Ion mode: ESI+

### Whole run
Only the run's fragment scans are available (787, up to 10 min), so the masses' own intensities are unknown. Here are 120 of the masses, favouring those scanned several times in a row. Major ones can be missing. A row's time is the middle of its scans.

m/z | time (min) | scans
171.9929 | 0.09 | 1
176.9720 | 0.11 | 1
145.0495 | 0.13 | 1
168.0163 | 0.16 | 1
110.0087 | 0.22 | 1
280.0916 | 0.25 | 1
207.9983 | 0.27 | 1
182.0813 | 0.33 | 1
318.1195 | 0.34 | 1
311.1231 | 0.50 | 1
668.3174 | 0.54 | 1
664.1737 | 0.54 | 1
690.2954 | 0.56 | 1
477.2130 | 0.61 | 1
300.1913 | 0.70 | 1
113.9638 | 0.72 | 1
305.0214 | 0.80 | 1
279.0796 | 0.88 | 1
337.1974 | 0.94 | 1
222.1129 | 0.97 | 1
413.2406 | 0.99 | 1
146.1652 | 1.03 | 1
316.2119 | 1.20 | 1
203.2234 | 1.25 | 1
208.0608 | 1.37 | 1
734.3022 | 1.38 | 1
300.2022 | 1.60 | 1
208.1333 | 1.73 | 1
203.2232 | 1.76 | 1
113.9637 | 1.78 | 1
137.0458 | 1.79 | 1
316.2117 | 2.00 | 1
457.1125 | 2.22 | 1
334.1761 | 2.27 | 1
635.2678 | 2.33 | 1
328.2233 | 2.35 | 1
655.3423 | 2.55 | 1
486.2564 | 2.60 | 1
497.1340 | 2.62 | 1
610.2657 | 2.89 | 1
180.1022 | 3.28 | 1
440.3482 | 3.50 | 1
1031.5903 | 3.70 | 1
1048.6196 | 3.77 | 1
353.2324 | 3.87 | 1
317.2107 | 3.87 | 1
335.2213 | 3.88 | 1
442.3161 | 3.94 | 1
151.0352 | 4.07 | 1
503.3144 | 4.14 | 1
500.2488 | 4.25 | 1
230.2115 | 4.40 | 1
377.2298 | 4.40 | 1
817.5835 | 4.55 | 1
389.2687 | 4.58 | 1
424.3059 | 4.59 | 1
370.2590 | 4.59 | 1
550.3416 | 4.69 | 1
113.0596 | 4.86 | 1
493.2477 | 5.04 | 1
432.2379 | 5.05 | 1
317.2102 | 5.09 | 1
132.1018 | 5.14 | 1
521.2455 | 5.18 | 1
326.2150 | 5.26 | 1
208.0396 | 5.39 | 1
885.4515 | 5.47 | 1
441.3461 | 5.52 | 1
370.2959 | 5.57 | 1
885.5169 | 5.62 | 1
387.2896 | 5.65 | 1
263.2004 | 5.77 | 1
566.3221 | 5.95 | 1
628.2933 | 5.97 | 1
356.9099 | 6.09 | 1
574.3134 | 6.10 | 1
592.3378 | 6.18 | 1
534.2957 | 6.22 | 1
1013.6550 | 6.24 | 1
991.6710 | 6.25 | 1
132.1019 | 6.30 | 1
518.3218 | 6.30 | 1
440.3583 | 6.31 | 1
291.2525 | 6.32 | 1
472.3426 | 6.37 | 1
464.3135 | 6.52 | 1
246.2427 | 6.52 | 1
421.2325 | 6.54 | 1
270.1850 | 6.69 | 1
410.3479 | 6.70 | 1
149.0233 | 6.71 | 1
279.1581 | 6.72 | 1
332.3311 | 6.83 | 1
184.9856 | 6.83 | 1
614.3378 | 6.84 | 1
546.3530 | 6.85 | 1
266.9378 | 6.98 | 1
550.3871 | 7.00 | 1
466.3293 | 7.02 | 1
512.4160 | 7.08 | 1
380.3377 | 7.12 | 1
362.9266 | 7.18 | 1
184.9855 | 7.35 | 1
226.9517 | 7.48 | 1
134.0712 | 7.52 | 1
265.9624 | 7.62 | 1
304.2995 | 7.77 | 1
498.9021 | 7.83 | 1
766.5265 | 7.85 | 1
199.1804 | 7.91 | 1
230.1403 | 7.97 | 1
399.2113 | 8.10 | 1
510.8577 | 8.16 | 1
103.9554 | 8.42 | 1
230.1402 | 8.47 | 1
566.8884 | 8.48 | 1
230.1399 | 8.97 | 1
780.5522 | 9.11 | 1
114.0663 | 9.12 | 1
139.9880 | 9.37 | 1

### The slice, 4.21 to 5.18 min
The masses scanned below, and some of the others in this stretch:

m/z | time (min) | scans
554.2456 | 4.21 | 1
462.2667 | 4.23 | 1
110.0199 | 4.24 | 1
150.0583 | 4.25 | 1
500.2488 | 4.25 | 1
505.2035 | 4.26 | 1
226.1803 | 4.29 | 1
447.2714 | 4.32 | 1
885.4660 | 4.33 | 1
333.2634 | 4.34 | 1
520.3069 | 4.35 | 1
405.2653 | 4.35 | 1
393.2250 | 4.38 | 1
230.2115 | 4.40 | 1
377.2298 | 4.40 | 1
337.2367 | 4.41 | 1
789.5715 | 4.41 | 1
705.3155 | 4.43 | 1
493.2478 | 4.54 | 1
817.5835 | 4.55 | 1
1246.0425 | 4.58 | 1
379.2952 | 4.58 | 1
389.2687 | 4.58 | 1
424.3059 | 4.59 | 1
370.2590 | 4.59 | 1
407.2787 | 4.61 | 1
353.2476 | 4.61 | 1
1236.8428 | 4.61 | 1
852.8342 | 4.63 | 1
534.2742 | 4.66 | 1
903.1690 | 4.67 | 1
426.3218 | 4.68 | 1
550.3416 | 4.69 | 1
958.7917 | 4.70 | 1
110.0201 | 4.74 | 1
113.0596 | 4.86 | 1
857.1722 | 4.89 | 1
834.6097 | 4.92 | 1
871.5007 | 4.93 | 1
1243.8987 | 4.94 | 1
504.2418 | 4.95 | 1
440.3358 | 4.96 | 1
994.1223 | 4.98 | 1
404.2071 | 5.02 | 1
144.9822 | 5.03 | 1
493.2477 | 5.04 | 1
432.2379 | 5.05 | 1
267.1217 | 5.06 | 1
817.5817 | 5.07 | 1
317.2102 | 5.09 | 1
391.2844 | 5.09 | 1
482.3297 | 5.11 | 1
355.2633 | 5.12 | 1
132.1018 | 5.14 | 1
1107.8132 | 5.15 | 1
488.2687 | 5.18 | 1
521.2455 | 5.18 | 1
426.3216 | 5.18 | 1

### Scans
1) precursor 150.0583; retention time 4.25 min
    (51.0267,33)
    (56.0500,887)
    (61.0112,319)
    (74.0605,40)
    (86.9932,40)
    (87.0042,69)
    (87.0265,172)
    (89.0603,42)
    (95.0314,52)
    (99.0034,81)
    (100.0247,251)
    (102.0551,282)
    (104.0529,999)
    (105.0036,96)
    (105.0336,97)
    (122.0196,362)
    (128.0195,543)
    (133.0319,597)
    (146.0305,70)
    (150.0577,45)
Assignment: [M+H]+ of C5H11NO2S; probably Methionine, CSCCC(N)C(=O)O or a near isomer. Class: Carboxylic acids and derivatives.
Peaks: 150.0577 = precursor | 133.0319 = C5H9O2S+ (loss of NH3) | 104.0529 = C4H10NS+ (loss of CH2O2) | 102.0551 = C4H8NO2+ (loss of CH4S) | 89.0603 = C4H9O2+ (loss of CH3NS) | 87.0265 = C4H7S+ (loss of CH5NO2) | 74.0605 = C3H8NO+ (loss of C2H4OS) | 61.0112 = C2H5S+ (loss of C3H7NO2) | 56.0500 = C3H6N+ (loss of C2H6O2S)
Possible structures for C5H11NO2S [M+H]+ (probability): Methionine, CSCCC(N)C(=O)O, p=48% | not listed, p=52%

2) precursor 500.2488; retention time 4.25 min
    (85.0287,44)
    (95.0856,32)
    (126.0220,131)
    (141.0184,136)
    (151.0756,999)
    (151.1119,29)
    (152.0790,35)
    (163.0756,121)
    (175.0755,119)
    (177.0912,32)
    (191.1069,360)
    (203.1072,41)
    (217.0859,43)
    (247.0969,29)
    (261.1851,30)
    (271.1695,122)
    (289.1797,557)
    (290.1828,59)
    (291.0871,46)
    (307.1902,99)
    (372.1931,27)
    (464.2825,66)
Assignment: C24H38NO10+; most likely C24H34O10 as [M+NH4]+. No structure assigned.
Peaks: 307.1902 = C18H27O4+ (loss of C6H11NO6) | 289.1797 = C18H25O3+ | 271.1695 = C18H23O2+ | 217.0859 = C13H13O3+ | 203.1072 = C13H15O2+ | 191.1069 = C12H15O2+ | 175.0755 = C11H11O2+ | 163.0756 = C10H11O2+ | 151.0756 = C9H11O2+ | 141.0184 = C6H5O4+ | 85.0287 = C4H5O2+

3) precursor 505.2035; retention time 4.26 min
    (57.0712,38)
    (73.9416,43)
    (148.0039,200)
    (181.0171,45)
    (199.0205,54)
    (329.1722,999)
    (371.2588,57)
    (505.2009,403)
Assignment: Appears at about the same time as scan 2, and the two masses fit one molecule, C24H34O10, as [M+NH4]+ there and [M+Na]+ here. The ion is then C24H34NaO10+.
Peaks: 505.2009 = precursor | 329.1722 = C18H26NaO4+ (loss of C6H8O6) | 199.0205 = C6H8NaO6+

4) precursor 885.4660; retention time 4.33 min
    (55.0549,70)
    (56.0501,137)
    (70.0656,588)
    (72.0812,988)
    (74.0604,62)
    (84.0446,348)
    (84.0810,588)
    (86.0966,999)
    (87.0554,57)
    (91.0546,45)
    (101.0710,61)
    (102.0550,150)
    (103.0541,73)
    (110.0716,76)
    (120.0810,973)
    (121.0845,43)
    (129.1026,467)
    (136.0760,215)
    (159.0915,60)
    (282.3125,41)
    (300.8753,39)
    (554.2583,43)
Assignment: By mass alone: 159.0915 C10H11N2+, 136.0760 C8H10NO+, 129.1026 C6H13N2O+, 120.0810 C8H10N+, 110.0716 C5H8N3+, 103.0541 C8H7+, 102.0550 C4H8NO2+, 101.0710 C4H9N2O+, 87.0554 C3H7N2O+, 86.0966 C5H12N+, 84.0810 C5H10N+, 84.0446 C4H6NO+, 74.0604 C3H8NO+, 72.0812 C4H10N+, 70.0656 C4H8N+. Often a marker: 136.0760 (tyrosine immonium), 120.0810 (phenylalanine immonium), 86.0966 (leucine or isoleucine immonium); isomers are possible. No confident formula. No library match.

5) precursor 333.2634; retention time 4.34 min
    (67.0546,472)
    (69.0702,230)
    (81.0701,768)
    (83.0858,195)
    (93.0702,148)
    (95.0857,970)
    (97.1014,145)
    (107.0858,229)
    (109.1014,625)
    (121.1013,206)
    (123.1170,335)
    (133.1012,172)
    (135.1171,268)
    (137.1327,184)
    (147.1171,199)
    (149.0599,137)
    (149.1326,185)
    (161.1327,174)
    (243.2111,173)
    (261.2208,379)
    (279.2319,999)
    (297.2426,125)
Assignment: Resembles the [M+H]+ spectrum of 13,14-dihydro Prostaglandin F1-alpha (CCCCCC(O)CCC1C(O)CC(O)C1CCCCCCC(=O)O, m/z 359.2792); the precursor differs by -C2H2. (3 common, 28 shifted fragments) Likely C18H36O5, observed as [M+H]+. Suggests C2H2 fewer. The scaffold is a hypothesis.
Peaks: 297.2426 = C18H33O3+ (loss of 2 H2O) | 279.2319 = C18H31O2+ (loss of 3 H2O) | 261.2208 = C18H29O+ | 243.2111 = C18H27+ | 161.1327 = C12H17+ | 149.1326 = C11H17+ | 147.1171 = C11H15+ | 137.1327 = C10H17+ | 135.1171 = C10H15+ | 133.1012 = C10H13+ | 123.1170 = C9H15+ | 121.1013 = C9H13+ | 109.1014 = C8H13+ | 107.0858 = C8H11+ | 97.1014 = C7H13+ | 95.0857 = C7H11+ | 93.0702 = C7H9+ | 83.0858 = C6H11+ | 81.0701 = C6H9+ | 69.0702 = C5H9+ | 67.0546 = C5H7+

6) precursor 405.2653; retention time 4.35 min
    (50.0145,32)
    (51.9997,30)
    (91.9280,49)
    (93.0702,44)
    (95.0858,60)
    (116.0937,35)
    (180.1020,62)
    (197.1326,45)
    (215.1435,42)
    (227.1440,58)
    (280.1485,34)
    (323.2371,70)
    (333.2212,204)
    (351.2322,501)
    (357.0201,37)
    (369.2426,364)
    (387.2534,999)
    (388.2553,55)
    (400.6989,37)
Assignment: C24H37O5+; most likely C24H36O5 as [M+H]+. No structure assigned.
Peaks: 387.2534 = C24H35O4+ (loss of H2O) | 369.2426 = C24H33O3+ (loss of 2 H2O) | 351.2322 = C24H31O2+ (loss of 3 H2O) | 333.2212 = C24H29O+ | 323.2371 = C23H31O+ | 227.1440 = C16H19O+ (loss of C8H18O4) | 215.1435 = C15H19O+ (loss of C9H18O4) | 197.1326 = C15H17+ | 95.0858 = C7H11+ | 93.0702 = C7H9+
Possible structures for C24H36O5 [M+H]+ (probability): 3alpha,12alpha-Dihydroxy-6-oxo-5beta-chol-7-en-24-oic Acid, CC(CCC(=O)O)C1CCC2C3=CC(=O)C4CC(O)CCC4(C)C3CC(O)C21C, p=24% | 2beta,3beta-Dihydroxy-6-oxo-5alpha-chol-7-en-24-oic acid, CC(CCC(=O)O)C1CCC2C3=CC(=O)C4CC(O)C(O)CC4(C)C3CCC21C, p=13% | 6,7-diketolithocholic acid, CC(CCC(=O)O)C1CCC2C3C(=O)C(=O)C4CC(O)CCC4(C)C3CCC12C, p=11% | CC(CCC(=O)O)C1CCC2C3C(=CC(=O)C12C)C1(C)CCC(O)CC1CC3O, p=8% | 3alpha,11-Dihydroxy-12-oxo-5beta-chol-9(11)-en-24-oic Acid, CC(CCC(=O)O)C1CCC2C3CCC4CC(O)CCC4(C)C3=C(O)C(=O)C12C, p=6% | not listed, p=38%

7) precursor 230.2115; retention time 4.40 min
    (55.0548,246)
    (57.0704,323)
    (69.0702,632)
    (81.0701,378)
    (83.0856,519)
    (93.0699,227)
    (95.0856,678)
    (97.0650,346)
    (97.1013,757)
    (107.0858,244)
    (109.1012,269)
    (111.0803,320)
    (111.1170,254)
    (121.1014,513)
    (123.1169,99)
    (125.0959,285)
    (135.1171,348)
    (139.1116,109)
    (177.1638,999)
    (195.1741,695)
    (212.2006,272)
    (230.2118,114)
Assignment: Composition C13H28NO2+; not identified further. Class: Fatty Acyls.
Peaks: 230.2118 = precursor | 212.2006 = C13H26NO+ (loss of H2O) | 195.1741 = C13H23O+ (loss of H2O + NH3) | 177.1638 = C13H21+ (loss of 2 H2O + NH3) | 135.1171 = C10H15+ | 125.0959 = C8H13O+ | 123.1169 = C9H15+ | 121.1014 = C9H13+ | 111.1170 = C8H15+ (loss of C5H13NO2) | 111.0803 = C7H11O+ | 109.1012 = C8H13+ | 107.0858 = C8H11+ | 97.1013 = C7H13+ (loss of C6H15NO2) | 97.0650 = C6H9O+ | 95.0856 = C7H11+ | 93.0699 = C7H9+ | 83.0856 = C6H11+ (loss of C7H17NO2) | 81.0701 = C6H9+ | 69.0702 = C5H9+ (loss of C8H19NO2) | 57.0704 = C4H9+ (loss of C9H19NO2) | 55.0548 = C4H7+ (loss of C9H21NO2)

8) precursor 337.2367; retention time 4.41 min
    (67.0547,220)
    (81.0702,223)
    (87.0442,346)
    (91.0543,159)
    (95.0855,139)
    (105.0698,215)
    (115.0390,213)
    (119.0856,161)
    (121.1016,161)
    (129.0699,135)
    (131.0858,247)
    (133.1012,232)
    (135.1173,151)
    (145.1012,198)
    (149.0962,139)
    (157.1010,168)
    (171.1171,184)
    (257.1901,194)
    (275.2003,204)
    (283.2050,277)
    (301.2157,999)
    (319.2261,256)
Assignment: Composition C20H33O4+; not identified further.
Peaks: 319.2261 = C20H31O3+ (loss of H2O) | 301.2157 = C20H29O2+ (loss of 2 H2O) | 283.2050 = C20H27O+ (loss of 3 H2O) | 275.2003 = C18H27O2+ (loss of C2H6O2) | 257.1901 = C18H25O+ | 171.1171 = C13H15+ | 157.1010 = C12H13+ | 149.0962 = C10H13O+ (loss of C10H20O3) | 145.1012 = C11H13+ (loss of C9H20O4) | 135.1173 = C10H15+ | 133.1012 = C10H13+ | 131.0858 = C10H11+ | 129.0699 = C10H9+ | 121.1016 = C9H13+ | 119.0856 = C9H11+ | 115.0390 = C5H7O3+ | 105.0698 = C8H9+ | 95.0855 = C7H11+ | 91.0543 = C7H7+ | 87.0442 = C4H7O2+ | 81.0702 = C6H9+ | 67.0547 = C5H7+

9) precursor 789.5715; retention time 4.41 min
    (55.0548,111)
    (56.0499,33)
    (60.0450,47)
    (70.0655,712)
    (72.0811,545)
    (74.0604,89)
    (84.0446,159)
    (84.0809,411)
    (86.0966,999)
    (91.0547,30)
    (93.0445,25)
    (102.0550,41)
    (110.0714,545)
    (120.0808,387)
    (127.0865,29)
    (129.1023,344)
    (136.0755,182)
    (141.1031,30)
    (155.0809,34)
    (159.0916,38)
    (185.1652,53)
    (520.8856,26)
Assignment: By mass alone: 136.0755 C8H10NO+, 129.1023 C6H13N2O+, 120.0808 C8H10N+, 110.0714 C5H8N3+, 86.0966 C5H12N+, 84.0809 C5H10N+, 84.0446 C4H6NO+, 74.0604 C3H8NO+, 72.0811 C4H10N+, 70.0655 C4H8N+, 55.0548 C4H7+. Often a marker: 136.0755 (tyrosine immonium), 120.0808 (phenylalanine immonium), 110.0714 (histidine immonium); isomers are possible. No confident formula. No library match.

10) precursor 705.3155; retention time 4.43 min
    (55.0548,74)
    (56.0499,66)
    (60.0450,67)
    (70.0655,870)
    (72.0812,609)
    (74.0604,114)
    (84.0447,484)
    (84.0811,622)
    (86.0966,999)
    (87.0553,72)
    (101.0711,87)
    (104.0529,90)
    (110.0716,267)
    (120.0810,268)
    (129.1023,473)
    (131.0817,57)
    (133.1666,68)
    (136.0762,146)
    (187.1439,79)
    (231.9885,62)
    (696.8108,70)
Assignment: By mass alone: 136.0762 C8H10NO+, 131.0817 C5H11N2O2+, 129.1023 C6H13N2O+, 120.0810 C8H10N+, 110.0716 C5H8N3+, 101.0711 C4H9N2O+, 87.0553 C3H7N2O+, 86.0966 C5H12N+, 84.0811 C5H10N+, 84.0447 C4H6NO+, 74.0604 C3H8NO+, 72.0812 C4H10N+, 70.0655 C4H8N+, 56.0499 C3H6N+, 55.0548 C4H7+. Often a marker: 120.0810 (phenylalanine immonium), 110.0716 (histidine immonium), 86.0966 (leucine or isoleucine immonium); isomers are possible. Formula candidates: C38H49N4O5S2+, score 0.12. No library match.

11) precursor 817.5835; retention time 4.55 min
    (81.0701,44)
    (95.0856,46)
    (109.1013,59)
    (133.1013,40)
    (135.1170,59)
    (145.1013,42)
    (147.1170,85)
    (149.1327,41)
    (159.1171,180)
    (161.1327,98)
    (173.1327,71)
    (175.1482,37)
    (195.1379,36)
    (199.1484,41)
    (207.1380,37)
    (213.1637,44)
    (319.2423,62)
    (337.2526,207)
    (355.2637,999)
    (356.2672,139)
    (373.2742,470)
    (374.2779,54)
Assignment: Composition C48H81O10+; not identified further. Class: Steroids and steroid derivatives.
Peaks: 373.2742 = C24H37O3+ | 355.2637 = C24H35O2+ | 337.2526 = C24H33O+ | 319.2423 = C24H31+ | 213.1637 = C16H21+ | 199.1484 = C15H19+ | 173.1327 = C13H17+ | 161.1327 = C12H17+ | 159.1171 = C12H15+ | 149.1327 = C11H17+ | 147.1170 = C11H15+ | 145.1013 = C11H13+ | 135.1170 = C10H15+ | 133.1013 = C10H13+ | 109.1013 = C8H13+ | 95.0856 = C7H11+ | 81.0701 = C6H9+

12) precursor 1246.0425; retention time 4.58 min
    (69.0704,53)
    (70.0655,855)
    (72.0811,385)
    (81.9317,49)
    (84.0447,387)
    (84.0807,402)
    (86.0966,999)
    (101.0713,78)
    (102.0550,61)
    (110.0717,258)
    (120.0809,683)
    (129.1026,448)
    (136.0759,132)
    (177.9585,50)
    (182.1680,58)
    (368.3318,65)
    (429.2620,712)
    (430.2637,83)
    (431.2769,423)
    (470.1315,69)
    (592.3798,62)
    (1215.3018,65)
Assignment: By mass alone: 136.0759 C8H10NO+, 129.1026 C6H13N2O+, 120.0809 C8H10N+, 110.0717 C5H8N3+, 102.0550 C4H8NO2+, 101.0713 C4H9N2O+, 86.0966 C5H12N+, 84.0807 C5H10N+, 84.0447 C4H6NO+, 72.0811 C4H10N+, 70.0655 C4H8N+, 69.0704 C5H9+. Often a marker: 120.0809 (phenylalanine immonium), 110.0717 (histidine immonium), 86.0966 (leucine or isoleucine immonium); isomers are possible. No confident formula. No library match.

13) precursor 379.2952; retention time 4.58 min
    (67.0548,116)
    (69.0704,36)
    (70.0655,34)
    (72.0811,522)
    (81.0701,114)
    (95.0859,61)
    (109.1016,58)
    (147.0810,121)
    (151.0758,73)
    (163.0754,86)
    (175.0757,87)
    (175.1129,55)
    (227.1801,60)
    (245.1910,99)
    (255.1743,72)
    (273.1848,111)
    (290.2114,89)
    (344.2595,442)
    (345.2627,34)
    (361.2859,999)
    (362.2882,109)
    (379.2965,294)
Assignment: C22H39N2O3+; most likely C22H38N2O3 as [M+H]+. No structure assigned.
Peaks: 379.2965 = precursor | 361.2859 = C22H37N2O2+ (loss of H2O) | 344.2595 = C22H34NO2+ (loss of H2O + NH3) | 290.2114 = C18H28NO2+ (loss of C4H11NO) | 245.1910 = C17H25O+ (loss of C5H14N2O2) | 175.1129 = C12H15O+ | 175.0757 = C11H11O2+ | 163.0754 = C10H11O2+ | 151.0758 = C9H11O2+ | 147.0810 = C10H11O+ | 109.1016 = C8H13+ | 95.0859 = C7H11+ | 81.0701 = C6H9+ | 72.0811 = C4H10N+ | 67.0548 = C5H7+

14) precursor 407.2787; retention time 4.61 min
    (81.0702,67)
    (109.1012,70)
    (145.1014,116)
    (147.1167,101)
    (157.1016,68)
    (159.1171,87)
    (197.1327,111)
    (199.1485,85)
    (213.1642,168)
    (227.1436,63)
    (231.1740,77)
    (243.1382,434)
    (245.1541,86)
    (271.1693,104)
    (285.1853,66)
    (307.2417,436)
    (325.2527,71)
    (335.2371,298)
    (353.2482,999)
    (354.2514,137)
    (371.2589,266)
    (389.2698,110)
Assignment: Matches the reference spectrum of 3-alpha-7-beta-12-keto. Formula C24H38O5, ion [M+H]+, structure C(=O)(O)CCC(C)C1CCC2C3C(O)CC4CC(O)CCC4(C)C3CC(=O)C12C.
Peaks: 389.2698 = C24H37O4+ (loss of H2O) | 371.2589 = C24H35O3+ (loss of 2 H2O) | 353.2482 = C24H33O2+ (loss of 3 H2O) | 335.2371 = C24H31O+ | 325.2527 = C23H33O+ | 307.2417 = C23H31+ | 245.1541 = C16H21O2+ (loss of C8H18O3) | 231.1740 = C16H23O+ (loss of C8H16O4) | 213.1642 = C16H21+ (loss of C8H18O5) | 199.1485 = C15H19+ | 197.1327 = C15H17+ | 159.1171 = C12H15+ | 157.1016 = C12H13+ | 147.1167 = C11H15+ | 145.1014 = C11H13+ | 109.1012 = C8H13+ | 81.0702 = C6H9+

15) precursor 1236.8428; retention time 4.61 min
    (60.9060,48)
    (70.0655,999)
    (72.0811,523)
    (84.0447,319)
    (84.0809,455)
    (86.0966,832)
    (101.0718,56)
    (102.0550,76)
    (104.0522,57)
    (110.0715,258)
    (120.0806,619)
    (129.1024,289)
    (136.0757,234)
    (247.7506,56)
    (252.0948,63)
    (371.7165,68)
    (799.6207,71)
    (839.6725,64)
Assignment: By mass alone: 136.0757 C8H10NO+, 129.1024 C6H13N2O+, 120.0806 C8H10N+, 110.0715 C5H8N3+, 102.0550 C4H8NO2+, 86.0966 C5H12N+, 84.0809 C5H10N+, 84.0447 C4H6NO+, 72.0811 C4H10N+, 70.0655 C4H8N+. Often a marker: 136.0757 (tyrosine immonium), 120.0806 (phenylalanine immonium), 110.0715 (histidine immonium); isomers are possible. No confident formula. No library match.

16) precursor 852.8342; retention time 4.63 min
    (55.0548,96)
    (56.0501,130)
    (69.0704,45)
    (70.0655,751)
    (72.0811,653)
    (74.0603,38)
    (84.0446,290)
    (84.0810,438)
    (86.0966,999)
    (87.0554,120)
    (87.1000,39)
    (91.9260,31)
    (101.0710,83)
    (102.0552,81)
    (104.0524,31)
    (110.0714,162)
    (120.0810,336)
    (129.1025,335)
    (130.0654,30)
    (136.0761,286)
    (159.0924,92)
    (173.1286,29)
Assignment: By mass alone: 136.0761 C8H10NO+, 129.1025 C6H13N2O+, 120.0810 C8H10N+, 110.0714 C5H8N3+, 102.0552 C4H8NO2+, 101.0710 C4H9N2O+, 87.0554 C3H7N2O+, 86.0966 C5H12N+, 84.0810 C5H10N+, 84.0446 C4H6NO+, 72.0811 C4H10N+, 70.0655 C4H8N+, 55.0548 C4H7+. Often a marker: 136.0761 (tyrosine immonium), 120.0810 (phenylalanine immonium), 110.0714 (histidine immonium); isomers are possible. No confident formula. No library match.

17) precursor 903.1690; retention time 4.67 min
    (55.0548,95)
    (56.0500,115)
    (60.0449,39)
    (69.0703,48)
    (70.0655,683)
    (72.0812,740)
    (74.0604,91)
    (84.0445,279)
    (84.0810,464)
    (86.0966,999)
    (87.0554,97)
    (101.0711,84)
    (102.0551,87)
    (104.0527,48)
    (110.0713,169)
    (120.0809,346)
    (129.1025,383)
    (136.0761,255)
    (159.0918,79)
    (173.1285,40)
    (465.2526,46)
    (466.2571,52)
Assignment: By mass alone: 159.0918 C10H11N2+, 136.0761 C8H10NO+, 129.1025 C6H13N2O+, 120.0809 C8H10N+, 110.0713 C5H8N3+, 102.0551 C4H8NO2+, 101.0711 C4H9N2O+, 87.0554 C3H7N2O+, 86.0966 C5H12N+, 84.0810 C5H10N+, 84.0445 C4H6NO+, 74.0604 C3H8NO+, 72.0812 C4H10N+, 70.0655 C4H8N+, 56.0500 C3H6N+, 55.0548 C4H7+. Often a marker: 136.0761 (tyrosine immonium), 120.0809 (phenylalanine immonium), 110.0713 (histidine immonium); isomers are possible. No confident formula. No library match.

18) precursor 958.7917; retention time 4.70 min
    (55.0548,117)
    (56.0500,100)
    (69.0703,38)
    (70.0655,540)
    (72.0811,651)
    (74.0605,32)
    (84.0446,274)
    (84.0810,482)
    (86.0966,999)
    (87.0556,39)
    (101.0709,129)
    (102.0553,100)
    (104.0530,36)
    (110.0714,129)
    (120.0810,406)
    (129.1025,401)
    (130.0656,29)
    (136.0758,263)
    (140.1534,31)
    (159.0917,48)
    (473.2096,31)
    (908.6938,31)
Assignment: By mass alone: 136.0758 C8H10NO+, 129.1025 C6H13N2O+, 120.0810 C8H10N+, 110.0714 C5H8N3+, 102.0553 C4H8NO2+, 101.0709 C4H9N2O+, 86.0966 C5H12N+, 84.0810 C5H10N+, 84.0446 C4H6NO+, 72.0811 C4H10N+, 70.0655 C4H8N+, 56.0500 C3H6N+. Often a marker: 136.0758 (tyrosine immonium), 120.0810 (phenylalanine immonium), 86.0966 (leucine or isoleucine immonium); isomers are possible. No confident formula. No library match.

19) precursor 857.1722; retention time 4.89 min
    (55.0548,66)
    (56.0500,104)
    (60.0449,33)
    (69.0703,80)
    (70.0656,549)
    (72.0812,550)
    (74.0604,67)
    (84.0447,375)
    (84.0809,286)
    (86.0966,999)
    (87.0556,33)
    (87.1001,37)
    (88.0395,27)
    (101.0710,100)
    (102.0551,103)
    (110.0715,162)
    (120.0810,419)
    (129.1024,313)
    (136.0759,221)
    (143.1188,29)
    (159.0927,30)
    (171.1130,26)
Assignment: By mass alone: 136.0759 C8H10NO+, 129.1024 C6H13N2O+, 120.0810 C8H10N+, 110.0715 C5H8N3+, 102.0551 C4H8NO2+, 101.0710 C4H9N2O+, 86.0966 C5H12N+, 84.0809 C5H10N+, 84.0447 C4H6NO+, 74.0604 C3H8NO+, 72.0812 C4H10N+, 70.0656 C4H8N+, 69.0703 C5H9+, 56.0500 C3H6N+. Often a marker: 136.0759 (tyrosine immonium), 120.0810 (phenylalanine immonium), 110.0715 (histidine immonium); isomers are possible. No confident formula. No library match.

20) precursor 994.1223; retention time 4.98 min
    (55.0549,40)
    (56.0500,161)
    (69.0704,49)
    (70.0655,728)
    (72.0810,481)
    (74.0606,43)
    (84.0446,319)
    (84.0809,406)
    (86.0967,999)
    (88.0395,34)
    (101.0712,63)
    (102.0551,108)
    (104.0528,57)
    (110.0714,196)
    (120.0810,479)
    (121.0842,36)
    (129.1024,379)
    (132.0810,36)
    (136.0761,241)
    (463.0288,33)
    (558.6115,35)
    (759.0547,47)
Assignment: By mass alone: 136.0761 C8H10NO+, 129.1024 C6H13N2O+, 120.0810 C8H10N+, 110.0714 C5H8N3+, 102.0551 C4H8NO2+, 101.0712 C4H9N2O+, 86.0967 C5H12N+, 84.0809 C5H10N+, 84.0446 C4H6NO+, 72.0810 C4H10N+, 70.0655 C4H8N+, 56.0500 C3H6N+. Often a marker: 136.0761 (tyrosine immonium), 120.0810 (phenylalanine immonium), 110.0714 (histidine immonium); isomers are possible. No confident formula. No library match.

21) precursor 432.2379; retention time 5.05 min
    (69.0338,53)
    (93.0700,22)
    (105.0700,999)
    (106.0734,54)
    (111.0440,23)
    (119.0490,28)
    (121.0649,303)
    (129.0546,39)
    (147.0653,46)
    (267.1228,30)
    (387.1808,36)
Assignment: Best ion formula, uncertain: C24H34NO6+.
Peaks: 147.0653 = C6H11O4+ | 121.0649 = C8H9O+ | 105.0700 = C8H9+ | 69.0338 = C4H5O+

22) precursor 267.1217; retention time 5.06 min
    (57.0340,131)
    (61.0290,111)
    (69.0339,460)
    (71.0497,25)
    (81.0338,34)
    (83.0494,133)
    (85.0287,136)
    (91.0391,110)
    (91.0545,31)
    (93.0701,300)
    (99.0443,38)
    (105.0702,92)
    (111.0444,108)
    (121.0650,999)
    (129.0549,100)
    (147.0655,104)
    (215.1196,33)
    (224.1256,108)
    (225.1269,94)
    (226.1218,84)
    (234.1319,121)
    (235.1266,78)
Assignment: Composition C14H19O5+; not identified further.
Peaks: 147.0655 = C6H11O4+ (loss of C8H8O) | 129.0549 = C6H9O3+ (loss of C8H10O2) | 121.0650 = C8H9O+ (loss of C6H10O4) | 111.0444 = C6H7O2+ (loss of C8H12O3) | 105.0702 = C8H9+ (loss of C6H10O5) | 93.0701 = C7H9+ (loss of C7H10O5) | 91.0391 = C3H7O3+ (loss of C11H12O2) | 85.0287 = C4H5O2+ (loss of C10H14O3) | 83.0494 = C5H7O+ (loss of C9H12O4) | 69.0339 = C4H5O+ (loss of C10H14O4) | 61.0290 = C2H5O2+ | 57.0340 = C3H5O+
Possible structures for C14H20O6 [M+H-H2O]+ (probability): Cc1ccc(C2OC(CO)C(O)C(C(O)CO)O2)cc1, p=6% | Cc1ccc(C2OCC(O)C(C(O)C(O)CO)O2)cc1, p=6% | not listed, p=88%

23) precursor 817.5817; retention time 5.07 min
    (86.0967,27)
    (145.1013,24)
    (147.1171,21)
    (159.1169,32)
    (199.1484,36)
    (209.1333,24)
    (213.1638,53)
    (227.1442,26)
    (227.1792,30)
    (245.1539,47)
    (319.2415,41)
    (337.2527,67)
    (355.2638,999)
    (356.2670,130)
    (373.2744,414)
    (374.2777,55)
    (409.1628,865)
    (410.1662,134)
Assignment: Composition C48H81O10+; not identified further.
Peaks: 373.2744 = C24H37O3+ | 355.2638 = C24H35O2+ | 337.2527 = C24H33O+ | 319.2415 = C24H31+ | 245.1539 = C16H21O2+ | 213.1638 = C16H21+

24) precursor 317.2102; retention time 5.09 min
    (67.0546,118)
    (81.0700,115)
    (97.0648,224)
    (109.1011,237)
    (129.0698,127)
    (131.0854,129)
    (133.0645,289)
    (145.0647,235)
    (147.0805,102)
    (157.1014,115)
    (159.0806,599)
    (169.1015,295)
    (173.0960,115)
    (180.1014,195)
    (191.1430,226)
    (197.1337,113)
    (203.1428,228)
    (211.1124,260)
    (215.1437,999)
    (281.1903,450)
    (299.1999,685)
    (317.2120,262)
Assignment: Composition C20H29O3+; not identified further.
Peaks: 317.2120 = precursor | 299.1999 = C20H27O2+ (loss of H2O) | 281.1903 = C20H25O+ (loss of 2 H2O) | 215.1437 = C15H19O+ (loss of C5H10O2) | 203.1428 = C14H19O+ (loss of C6H10O2) | 197.1337 = C15H17+ (loss of C5H12O3) | 191.1430 = C13H19O+ (loss of C7H10O2) | 173.0960 = C12H13O+ (loss of C8H16O2) | 169.1015 = C13H13+ (loss of C7H16O3) | 159.0806 = C11H11O+ (loss of C9H18O2) | 157.1014 = C12H13+ (loss of C8H16O3) | 147.0805 = C10H11O+ (loss of C10H18O2) | 145.0647 = C10H9O+ (loss of C10H20O2) | 133.0645 = C9H9O+ (loss of C11H20O2) | 131.0854 = C10H11+ (loss of C10H18O3) | 129.0698 = C10H9+ (loss of C10H20O3) | 109.1011 = C8H13+ | 97.0648 = C6H9O+ | 81.0700 = C6H9+ | 67.0546 = C5H7+

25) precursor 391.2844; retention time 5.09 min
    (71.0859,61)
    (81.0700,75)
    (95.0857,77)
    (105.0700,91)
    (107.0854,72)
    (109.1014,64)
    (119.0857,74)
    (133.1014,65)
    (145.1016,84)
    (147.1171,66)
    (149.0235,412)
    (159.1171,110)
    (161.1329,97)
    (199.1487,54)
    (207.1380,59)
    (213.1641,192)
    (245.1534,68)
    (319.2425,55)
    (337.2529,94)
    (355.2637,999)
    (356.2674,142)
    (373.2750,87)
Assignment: [M+H-H2O]+ of cholic acid (C24H40O5); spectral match. CC(CCC(=O)O)C1CCC2C3C(O)CC4CC(O)CCC4(C)C3CC(O)C12C Isomers are not excluded.
Peaks: 373.2750 = C24H37O3+ (loss of H2O) | 355.2637 = C24H35O2+ (loss of 2 H2O) | 337.2529 = C24H33O+ (loss of 3 H2O) | 319.2425 = C24H31+ | 245.1534 = C16H21O2+ (loss of C8H18O2) | 213.1641 = C16H21+ (loss of C8H18O4) | 199.1487 = C15H19+ (loss of C9H20O4) | 161.1329 = C12H17+ | 159.1171 = C12H15+ | 149.0235 = C8H5O3+ | 147.1171 = C11H15+ | 145.1016 = C11H13+ | 133.1014 = C10H13+ | 119.0857 = C9H11+ | 109.1014 = C8H13+ | 107.0854 = C8H11+ | 105.0700 = C8H9+ | 95.0857 = C7H11+ | 81.0700 = C6H9+ | 71.0859 = C5H11+

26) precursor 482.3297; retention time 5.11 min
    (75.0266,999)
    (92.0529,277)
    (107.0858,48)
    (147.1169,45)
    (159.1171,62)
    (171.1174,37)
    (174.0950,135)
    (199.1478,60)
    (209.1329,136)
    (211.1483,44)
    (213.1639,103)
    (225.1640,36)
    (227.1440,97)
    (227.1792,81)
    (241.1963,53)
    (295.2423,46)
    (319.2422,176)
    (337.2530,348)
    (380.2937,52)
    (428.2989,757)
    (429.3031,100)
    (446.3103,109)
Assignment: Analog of Met-CA (CSCCC(NC(=O)CCC(C)C1CCC2C3C(O)CC4CC(O)CCC4(C)C3CC(O)C12C)C(=O)O); mass difference -58.0055, -C2H2O2. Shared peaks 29, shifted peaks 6. Ion C27H48NO4S+, neutral C27H47NO4S. The link is tentative.
Peaks: 446.3103 = C27H44NO2S+ (loss of 2 H2O) | 428.2989 = C27H42NOS+ (loss of 3 H2O) | 337.2530 = C24H33O+ | 319.2422 = C24H31+ | 241.1963 = C18H25+ | 227.1792 = C17H23+ | 227.1440 = C16H19O+ | 225.1640 = C17H21+ | 213.1639 = C16H21+ | 211.1483 = C16H19+ | 209.1329 = C16H17+ | 199.1478 = C15H19+ | 174.0950 = C8H16NOS+ | 171.1174 = C13H15+ | 159.1171 = C12H15+ | 147.1169 = C11H15+ | 107.0858 = C8H11+ | 92.0529 = C3H10NS+ | 75.0266 = C3H7S+

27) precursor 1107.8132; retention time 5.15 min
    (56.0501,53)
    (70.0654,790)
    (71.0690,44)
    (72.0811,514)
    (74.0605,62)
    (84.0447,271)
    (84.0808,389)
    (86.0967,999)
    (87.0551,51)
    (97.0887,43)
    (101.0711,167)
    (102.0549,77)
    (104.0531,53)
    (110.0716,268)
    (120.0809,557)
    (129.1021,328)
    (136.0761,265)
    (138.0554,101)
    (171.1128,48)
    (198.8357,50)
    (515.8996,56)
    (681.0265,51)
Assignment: By mass alone: 138.0554 C7H8NO2+, 136.0761 C8H10NO+, 129.1021 C6H13N2O+, 120.0809 C8H10N+, 110.0716 C5H8N3+, 102.0549 C4H8NO2+, 101.0711 C4H9N2O+, 87.0551 C3H7N2O+, 86.0967 C5H12N+, 84.0808 C5H10N+, 84.0447 C4H6NO+, 74.0605 C3H8NO+, 72.0811 C4H10N+, 70.0654 C4H8N+. Often a marker: 136.0761 (tyrosine immonium), 120.0809 (phenylalanine immonium), 110.0716 (histidine immonium); isomers are possible. No confident formula. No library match.

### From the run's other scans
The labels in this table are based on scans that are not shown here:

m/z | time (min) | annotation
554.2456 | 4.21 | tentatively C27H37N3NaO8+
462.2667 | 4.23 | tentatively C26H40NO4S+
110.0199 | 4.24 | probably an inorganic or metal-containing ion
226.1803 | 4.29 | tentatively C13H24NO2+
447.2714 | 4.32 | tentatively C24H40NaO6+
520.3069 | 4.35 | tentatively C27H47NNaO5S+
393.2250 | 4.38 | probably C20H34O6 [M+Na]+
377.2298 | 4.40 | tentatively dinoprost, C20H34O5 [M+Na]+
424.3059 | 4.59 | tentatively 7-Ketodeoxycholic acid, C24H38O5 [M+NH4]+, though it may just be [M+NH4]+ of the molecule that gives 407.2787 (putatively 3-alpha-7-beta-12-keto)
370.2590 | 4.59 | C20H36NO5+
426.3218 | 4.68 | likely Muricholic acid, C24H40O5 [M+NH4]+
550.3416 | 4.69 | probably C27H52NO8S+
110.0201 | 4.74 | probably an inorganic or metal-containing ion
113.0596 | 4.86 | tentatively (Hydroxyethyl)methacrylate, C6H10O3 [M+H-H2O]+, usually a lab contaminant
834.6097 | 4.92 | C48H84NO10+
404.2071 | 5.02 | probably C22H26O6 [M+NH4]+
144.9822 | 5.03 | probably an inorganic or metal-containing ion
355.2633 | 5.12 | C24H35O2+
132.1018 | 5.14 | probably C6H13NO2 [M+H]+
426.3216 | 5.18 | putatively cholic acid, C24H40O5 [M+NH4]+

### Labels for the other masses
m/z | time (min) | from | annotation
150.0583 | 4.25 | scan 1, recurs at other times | likely Methionine or an isomer, C5H11NO2S [M+H]+ (perhaps background, or a peak's tail)
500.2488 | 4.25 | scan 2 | probably C24H34O10 [M+NH4]+
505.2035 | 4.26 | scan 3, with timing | probably [M+Na]+ of the molecule that gives 500.2488 (C24H34O10)
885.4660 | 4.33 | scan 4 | no label
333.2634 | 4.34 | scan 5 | probably C18H36O5 [M+H]+
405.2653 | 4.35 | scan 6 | probably C24H36O5 [M+H]+
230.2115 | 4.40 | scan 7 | C13H28NO2+
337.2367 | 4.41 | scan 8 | C20H33O4+
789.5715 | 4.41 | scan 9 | no label
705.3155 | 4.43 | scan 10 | no label
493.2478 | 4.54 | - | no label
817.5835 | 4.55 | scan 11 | C48H81O10+
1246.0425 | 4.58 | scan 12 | no label
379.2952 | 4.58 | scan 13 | probably C22H38N2O3 [M+H]+
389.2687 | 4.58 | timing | probably [M+H-H2O]+ of the molecule that gives 407.2787 (putatively 3-alpha-7-beta-12-keto)
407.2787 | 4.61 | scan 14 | putatively 3-alpha-7-beta-12-keto, C24H38O5 [M+H]+
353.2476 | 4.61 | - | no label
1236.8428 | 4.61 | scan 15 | no label
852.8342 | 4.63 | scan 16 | no label
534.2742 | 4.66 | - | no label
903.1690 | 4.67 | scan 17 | no label
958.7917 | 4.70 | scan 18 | no label
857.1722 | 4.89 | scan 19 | no label
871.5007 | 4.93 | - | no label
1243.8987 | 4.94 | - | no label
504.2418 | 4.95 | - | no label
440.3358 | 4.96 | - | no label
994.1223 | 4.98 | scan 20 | no label
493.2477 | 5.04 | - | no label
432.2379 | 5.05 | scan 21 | tentatively C24H34NO6+
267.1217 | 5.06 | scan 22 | C14H19O5+
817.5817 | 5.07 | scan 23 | C48H81O10+
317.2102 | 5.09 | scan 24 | C20H29O3+
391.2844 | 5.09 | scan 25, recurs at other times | putatively cholic acid, C24H40O5 [M+H-H2O]+ (perhaps background, or a peak's tail)
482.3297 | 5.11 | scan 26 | C27H48NO4S+
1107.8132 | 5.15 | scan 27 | no label
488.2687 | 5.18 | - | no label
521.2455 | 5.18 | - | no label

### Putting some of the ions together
- At 4.25 min, 2 masses probably come from one molecule, C24H34O10: 500.2488 [M+NH4]+ and 505.2035 [M+Na]+.
- At 4.61 min, 2 masses probably come from one molecule, putatively 3-alpha-7-beta-12-keto (C24H38O5): 407.2787 [M+H]+ and 389.2687 [M+H-H2O]+.